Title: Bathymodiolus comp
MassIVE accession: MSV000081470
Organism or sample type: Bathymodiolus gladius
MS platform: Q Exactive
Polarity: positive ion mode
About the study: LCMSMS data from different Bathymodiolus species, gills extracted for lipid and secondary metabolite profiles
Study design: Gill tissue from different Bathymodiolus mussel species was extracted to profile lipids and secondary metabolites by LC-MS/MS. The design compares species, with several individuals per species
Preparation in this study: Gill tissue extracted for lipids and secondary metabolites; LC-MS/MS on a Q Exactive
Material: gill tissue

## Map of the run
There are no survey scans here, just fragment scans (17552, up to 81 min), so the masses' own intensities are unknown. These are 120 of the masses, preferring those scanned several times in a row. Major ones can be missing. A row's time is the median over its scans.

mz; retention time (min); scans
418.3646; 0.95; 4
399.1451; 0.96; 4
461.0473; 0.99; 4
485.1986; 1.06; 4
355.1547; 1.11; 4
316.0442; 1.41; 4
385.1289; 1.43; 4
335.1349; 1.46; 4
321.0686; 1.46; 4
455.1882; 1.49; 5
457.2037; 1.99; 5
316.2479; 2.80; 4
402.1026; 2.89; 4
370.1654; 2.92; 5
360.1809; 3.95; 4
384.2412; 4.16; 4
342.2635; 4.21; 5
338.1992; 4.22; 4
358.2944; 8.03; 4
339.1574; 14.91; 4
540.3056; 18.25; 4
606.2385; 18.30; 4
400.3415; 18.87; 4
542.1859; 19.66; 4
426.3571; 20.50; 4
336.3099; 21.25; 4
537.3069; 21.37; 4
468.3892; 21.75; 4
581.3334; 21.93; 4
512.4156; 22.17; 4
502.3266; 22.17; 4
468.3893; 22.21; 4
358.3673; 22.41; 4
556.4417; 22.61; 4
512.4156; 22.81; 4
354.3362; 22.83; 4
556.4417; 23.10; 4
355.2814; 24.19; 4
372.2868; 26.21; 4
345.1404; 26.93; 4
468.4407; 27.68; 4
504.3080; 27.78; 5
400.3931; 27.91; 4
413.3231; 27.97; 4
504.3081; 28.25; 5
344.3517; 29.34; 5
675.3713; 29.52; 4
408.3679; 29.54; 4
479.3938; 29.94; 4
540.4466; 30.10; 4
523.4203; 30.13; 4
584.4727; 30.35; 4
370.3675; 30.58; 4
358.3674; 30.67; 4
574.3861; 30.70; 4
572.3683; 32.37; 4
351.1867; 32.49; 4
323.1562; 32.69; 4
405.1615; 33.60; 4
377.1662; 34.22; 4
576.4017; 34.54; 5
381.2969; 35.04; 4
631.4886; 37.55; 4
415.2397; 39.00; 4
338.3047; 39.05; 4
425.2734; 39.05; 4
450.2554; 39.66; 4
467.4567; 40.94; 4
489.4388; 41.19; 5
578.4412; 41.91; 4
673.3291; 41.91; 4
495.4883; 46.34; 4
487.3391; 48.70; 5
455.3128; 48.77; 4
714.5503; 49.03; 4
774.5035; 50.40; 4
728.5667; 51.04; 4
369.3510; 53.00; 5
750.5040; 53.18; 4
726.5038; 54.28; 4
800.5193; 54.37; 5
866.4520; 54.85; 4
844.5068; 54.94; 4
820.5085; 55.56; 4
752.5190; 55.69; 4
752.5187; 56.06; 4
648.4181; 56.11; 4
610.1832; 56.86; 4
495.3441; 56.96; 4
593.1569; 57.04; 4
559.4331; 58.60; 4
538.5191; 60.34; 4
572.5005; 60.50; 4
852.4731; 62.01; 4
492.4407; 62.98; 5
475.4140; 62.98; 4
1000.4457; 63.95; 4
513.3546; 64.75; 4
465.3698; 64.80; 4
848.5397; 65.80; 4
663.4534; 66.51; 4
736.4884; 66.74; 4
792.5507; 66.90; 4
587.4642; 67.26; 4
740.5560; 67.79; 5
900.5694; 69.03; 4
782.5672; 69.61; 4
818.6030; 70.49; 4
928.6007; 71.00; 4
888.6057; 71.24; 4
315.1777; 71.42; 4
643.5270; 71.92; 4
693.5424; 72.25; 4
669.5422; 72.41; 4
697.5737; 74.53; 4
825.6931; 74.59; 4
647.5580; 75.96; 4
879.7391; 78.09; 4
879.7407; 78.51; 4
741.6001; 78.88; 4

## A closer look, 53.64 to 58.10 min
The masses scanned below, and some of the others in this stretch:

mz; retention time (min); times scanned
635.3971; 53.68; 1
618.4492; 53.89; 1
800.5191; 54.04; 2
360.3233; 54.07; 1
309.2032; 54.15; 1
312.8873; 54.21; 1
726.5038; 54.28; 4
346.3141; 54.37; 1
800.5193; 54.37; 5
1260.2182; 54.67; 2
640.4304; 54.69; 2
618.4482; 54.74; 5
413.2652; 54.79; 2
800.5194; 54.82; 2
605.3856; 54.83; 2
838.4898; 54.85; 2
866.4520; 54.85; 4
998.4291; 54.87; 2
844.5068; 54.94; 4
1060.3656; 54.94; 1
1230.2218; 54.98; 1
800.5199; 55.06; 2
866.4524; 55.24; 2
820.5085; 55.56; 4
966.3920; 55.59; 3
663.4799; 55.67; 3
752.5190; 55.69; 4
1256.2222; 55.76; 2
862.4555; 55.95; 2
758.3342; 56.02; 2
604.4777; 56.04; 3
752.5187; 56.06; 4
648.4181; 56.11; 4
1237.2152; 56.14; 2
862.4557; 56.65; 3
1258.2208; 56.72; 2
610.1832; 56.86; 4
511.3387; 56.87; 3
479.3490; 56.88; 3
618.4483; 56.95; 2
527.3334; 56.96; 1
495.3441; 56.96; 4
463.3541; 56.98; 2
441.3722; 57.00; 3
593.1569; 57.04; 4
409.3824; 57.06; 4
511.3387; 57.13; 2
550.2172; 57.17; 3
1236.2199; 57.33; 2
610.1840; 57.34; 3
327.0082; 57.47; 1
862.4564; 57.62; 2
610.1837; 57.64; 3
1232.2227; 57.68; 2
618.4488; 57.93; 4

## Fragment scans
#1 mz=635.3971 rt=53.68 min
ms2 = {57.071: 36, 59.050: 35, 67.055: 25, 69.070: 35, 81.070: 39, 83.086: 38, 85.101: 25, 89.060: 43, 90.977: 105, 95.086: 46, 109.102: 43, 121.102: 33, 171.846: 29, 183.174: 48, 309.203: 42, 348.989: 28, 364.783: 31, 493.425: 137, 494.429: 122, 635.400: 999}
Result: Small ions: 109.102 C8H13+, 95.086 C7H11+, 89.060 C4H9O2+, 83.086 C6H11+, 81.070 C6H9+. Possible markers: 89.060 (polyethylene glycol unit).

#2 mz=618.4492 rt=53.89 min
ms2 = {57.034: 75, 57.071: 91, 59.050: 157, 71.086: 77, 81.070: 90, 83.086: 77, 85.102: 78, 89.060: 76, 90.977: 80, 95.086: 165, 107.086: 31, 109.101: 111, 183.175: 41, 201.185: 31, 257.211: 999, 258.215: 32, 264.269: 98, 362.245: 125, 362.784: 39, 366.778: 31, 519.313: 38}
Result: A weak lead: PE O-28:2, C33H64NO7P, [M+H]+. (p = 0.66)

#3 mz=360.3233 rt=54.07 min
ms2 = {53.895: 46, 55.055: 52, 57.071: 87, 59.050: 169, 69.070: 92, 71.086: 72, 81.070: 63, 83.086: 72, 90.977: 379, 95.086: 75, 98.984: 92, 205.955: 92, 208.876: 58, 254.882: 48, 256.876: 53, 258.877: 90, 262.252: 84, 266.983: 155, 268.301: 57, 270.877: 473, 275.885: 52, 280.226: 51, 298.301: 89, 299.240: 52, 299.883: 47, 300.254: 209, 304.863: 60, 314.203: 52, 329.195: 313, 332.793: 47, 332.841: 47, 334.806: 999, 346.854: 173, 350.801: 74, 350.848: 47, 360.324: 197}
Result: Composition C22H43NNaO+; not identified further. Another ion of the same compound would help confirm this.

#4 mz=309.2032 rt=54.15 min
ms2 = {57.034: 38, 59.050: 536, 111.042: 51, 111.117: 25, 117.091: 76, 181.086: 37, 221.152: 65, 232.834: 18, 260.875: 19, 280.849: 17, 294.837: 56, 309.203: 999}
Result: Tentatively 2,2,4-Trimethyl-1,3-pentadienol diisobutyrate, CC(C)C(=O)OCC(C)(C)C(OC(=O)C(C)C)C(C)C or a related isomer (C16H30O4, [M+Na]+). (p = 0.61).
Candidates for C16H30O4 [M+Na]+, with the chance of each:
  0.30 2,2,4-Trimethyl-1,3-pentadienol diisobutyrate, CC(C)C(=O)OCC(C)(C)C(OC(=O)C(C)C)C(C)C
  0.70 something else

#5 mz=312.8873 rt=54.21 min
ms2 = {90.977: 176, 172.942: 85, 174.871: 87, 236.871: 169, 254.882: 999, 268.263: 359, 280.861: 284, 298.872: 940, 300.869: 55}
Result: Likely inorganic or metal-containing ion. (p = 0.80)

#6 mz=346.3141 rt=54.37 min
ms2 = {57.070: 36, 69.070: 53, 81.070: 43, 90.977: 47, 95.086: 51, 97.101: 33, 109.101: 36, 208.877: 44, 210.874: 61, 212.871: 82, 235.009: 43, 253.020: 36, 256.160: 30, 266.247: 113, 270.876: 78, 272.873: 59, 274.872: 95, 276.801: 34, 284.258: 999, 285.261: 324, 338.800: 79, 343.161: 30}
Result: Small ions: 95.086 C7H11+, 69.070 C5H9+.

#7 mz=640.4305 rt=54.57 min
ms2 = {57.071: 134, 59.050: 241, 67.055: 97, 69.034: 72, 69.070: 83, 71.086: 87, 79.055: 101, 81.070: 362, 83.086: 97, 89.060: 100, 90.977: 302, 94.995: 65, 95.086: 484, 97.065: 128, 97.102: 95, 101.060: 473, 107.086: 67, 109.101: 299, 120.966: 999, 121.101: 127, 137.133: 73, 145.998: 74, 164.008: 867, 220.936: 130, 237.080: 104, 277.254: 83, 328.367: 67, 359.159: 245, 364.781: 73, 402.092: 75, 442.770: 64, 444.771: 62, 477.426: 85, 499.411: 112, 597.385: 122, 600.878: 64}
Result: Composition C33H64NNaO7P+; not identified further. (p = 0.98) Class: Glycerophospholipids.

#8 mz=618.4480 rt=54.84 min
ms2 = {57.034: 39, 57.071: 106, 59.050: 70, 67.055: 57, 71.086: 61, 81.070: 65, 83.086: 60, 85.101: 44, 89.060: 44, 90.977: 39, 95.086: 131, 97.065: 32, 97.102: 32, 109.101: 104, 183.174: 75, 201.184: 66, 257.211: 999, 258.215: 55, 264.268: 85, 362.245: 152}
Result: Composition C33H65NO7P+; not identified further.

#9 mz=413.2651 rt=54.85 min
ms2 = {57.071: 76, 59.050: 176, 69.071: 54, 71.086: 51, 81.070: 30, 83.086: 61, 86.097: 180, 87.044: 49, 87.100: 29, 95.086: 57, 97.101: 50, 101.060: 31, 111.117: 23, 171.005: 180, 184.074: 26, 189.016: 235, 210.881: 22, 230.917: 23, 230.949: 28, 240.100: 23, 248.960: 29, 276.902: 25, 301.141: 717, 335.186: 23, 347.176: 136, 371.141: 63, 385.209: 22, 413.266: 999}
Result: Small ions: 95.086 C7H11+, 86.097 C5H12N+, 83.086 C6H11+, 69.071 C5H9+, 57.071 C4H9+.

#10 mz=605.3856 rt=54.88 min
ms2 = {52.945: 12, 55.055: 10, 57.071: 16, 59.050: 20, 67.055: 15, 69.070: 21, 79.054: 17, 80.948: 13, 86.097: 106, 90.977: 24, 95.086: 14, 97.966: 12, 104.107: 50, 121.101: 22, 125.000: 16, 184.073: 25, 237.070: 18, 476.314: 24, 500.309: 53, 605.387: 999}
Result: Small ions: 121.101 C9H13+, 104.107 C5H14NO+, 86.097 C5H12N+, 69.070 C5H9+, 59.050 C3H7O+. Possible markers: 104.107 (choline).

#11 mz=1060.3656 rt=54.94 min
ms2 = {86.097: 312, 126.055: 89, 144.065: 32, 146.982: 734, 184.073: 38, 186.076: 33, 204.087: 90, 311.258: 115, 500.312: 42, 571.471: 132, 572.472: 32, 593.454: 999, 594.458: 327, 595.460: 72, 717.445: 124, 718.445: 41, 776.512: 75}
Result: Small ions: 126.055 C6H8NO2+, 86.097 C5H12N+.

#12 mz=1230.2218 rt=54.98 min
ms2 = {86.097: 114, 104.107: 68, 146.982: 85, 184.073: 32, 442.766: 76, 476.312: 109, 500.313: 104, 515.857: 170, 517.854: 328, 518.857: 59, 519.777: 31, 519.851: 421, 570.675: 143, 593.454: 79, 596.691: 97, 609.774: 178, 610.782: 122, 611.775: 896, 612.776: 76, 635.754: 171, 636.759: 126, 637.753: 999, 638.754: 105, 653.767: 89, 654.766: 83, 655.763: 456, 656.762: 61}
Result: Small ions: 104.107 C5H14NO+, 86.097 C5H12N+.

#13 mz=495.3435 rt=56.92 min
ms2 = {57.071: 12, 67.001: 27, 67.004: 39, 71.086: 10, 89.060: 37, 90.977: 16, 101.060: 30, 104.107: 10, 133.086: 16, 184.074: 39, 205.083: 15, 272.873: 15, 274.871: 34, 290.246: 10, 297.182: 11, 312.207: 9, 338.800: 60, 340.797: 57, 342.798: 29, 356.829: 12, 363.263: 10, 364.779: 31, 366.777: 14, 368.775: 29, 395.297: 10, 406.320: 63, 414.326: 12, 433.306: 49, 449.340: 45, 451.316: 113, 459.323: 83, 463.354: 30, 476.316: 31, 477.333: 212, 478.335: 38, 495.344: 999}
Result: Mass differences fit 2 H2O to 459.323, CH2O2 to 449.340. Fragments: 449.340 C29H46NaO2+, 101.060 C5H9O2+. Ion C30H48NaO4+, likely [M+Na]+ of C30H48O4; structure open.

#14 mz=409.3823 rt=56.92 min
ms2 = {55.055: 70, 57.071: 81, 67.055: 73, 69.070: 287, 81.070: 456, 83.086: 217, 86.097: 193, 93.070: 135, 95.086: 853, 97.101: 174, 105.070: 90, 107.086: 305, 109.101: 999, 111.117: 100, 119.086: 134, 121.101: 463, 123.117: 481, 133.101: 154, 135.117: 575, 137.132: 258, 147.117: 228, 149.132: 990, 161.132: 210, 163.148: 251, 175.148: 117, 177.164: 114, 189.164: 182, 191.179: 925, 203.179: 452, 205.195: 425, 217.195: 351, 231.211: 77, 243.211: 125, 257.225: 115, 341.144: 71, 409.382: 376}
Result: Small ions: 149.132 C11H17+, 135.117 C10H15+, 123.117 C9H15+, 109.101 C8H13+, 95.086 C7H11+.

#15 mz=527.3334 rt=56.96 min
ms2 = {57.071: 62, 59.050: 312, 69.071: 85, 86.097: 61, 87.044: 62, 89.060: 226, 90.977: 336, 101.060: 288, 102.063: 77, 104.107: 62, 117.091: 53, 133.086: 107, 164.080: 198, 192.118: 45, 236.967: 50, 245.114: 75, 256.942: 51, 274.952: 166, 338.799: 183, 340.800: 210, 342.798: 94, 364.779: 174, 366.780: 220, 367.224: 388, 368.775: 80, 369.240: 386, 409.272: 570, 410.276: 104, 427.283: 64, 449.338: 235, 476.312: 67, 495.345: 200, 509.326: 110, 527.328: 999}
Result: Small ions: 133.086 C6H13O3+, 104.107 C5H14NO+, 101.060 C5H9O2+, 89.060 C4H9O2+, 69.071 C5H9+. Possible markers: 133.086 (polyethylene glycol unit), 89.060 (polyethylene glycol unit). Formula candidates: C27H47N2O8+, score 0.08.

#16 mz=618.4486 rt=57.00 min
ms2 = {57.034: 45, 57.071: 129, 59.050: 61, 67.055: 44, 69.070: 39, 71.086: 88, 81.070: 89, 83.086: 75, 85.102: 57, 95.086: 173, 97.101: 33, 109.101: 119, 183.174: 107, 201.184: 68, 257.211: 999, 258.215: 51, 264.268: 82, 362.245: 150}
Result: Composition C33H65NO7P+; not identified further.

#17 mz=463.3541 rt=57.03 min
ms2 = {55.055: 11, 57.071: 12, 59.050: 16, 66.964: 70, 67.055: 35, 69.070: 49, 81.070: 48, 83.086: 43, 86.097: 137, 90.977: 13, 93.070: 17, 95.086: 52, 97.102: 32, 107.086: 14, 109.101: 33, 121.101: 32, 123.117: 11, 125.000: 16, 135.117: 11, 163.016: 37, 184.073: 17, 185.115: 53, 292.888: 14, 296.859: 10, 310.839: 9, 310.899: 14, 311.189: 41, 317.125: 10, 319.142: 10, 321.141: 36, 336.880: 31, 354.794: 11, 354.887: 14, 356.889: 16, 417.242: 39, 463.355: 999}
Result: Small ions: 95.086 C7H11+, 86.097 C5H12N+, 83.086 C6H11+, 81.070 C6H9+, 69.070 C5H9+.

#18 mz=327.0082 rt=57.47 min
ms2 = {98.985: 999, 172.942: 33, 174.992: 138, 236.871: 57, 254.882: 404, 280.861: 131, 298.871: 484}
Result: Best ion formula, uncertain: C9H19Cl3O4P+. (p = 0.66). Class: Organic phosphoric acids and derivatives.
Candidates for C9H18Cl3O4P [M+H]+, with the chance of each:
  0.22 Tris(1-chloro-2-propyl)phosphate, CC(CCl)OP(=O)(OC(C)CCl)OC(C)CCl
  0.78 something else

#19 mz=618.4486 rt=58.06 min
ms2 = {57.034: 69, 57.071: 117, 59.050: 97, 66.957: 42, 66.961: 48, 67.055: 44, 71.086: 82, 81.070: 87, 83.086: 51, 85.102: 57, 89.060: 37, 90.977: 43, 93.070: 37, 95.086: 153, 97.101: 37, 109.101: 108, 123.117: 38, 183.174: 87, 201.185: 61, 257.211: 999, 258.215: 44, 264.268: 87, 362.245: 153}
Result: Composition C33H65NO7P+; not identified further.

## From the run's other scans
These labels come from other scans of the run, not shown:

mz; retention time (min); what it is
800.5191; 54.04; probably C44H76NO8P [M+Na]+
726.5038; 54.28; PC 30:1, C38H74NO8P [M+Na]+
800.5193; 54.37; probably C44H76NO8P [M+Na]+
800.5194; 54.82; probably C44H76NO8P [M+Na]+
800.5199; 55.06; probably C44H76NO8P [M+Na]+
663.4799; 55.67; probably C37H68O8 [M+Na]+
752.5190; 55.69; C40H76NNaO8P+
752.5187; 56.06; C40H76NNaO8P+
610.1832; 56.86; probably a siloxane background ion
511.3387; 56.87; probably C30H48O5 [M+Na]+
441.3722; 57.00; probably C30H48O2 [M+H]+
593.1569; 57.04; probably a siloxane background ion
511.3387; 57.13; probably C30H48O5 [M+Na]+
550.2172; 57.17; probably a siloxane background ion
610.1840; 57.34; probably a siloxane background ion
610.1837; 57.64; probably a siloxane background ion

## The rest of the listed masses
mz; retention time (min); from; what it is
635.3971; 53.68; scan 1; no label
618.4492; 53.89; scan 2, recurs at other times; tentatively PE O-28:2, C33H64NO7P [M+H]+ (perhaps background, or a peak's tail)
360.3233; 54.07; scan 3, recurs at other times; probably C22H43NNaO+ (perhaps background, or a peak's tail)
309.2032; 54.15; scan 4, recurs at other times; tentatively 2,2,4-Trimethyl-1,3-pentadienol diisobutyrate or an isomer, C16H30O4 [M+Na]+, usually a lab contaminant (perhaps background, or a peak's tail)
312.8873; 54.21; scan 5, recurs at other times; probably an inorganic or metal-containing ion (perhaps background, or a peak's tail)
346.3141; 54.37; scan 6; no label
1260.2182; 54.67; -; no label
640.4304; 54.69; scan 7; C33H64NNaO7P+
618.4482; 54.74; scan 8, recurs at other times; probably C33H65NO7P+ (perhaps background, or a peak's tail)
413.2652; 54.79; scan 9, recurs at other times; no label (perhaps background, or a peak's tail)
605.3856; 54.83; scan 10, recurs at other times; no label (perhaps background, or a peak's tail)
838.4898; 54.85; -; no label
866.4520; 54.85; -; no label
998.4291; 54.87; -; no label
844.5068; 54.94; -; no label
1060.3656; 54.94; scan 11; no label
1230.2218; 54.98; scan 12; no label
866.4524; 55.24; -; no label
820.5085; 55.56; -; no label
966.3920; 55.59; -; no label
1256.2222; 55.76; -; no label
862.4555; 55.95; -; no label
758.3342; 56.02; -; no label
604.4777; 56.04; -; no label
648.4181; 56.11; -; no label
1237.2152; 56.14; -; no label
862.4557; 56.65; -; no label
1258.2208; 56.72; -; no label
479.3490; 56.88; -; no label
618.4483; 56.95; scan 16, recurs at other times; probably C33H65NO7P+ (perhaps background, or a peak's tail)
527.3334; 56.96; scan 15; no label
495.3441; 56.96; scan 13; probably C30H48O4 [M+Na]+
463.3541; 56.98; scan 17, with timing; probably [M+Na]+ of the molecule that gives 441.3722 (C30H48O2)
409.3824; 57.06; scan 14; no label
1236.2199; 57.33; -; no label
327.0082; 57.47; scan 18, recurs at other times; tentatively C9H19Cl3O4P+ (perhaps background, or a peak's tail)
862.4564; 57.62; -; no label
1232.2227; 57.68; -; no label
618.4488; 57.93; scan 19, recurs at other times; probably C33H65NO7P+ (perhaps background, or a peak's tail)

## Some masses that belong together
- At 57.00 min, 2 masses probably come from one molecule, C30H48O2: 441.3722 [M+H]+ and 463.3541 [M+Na]+.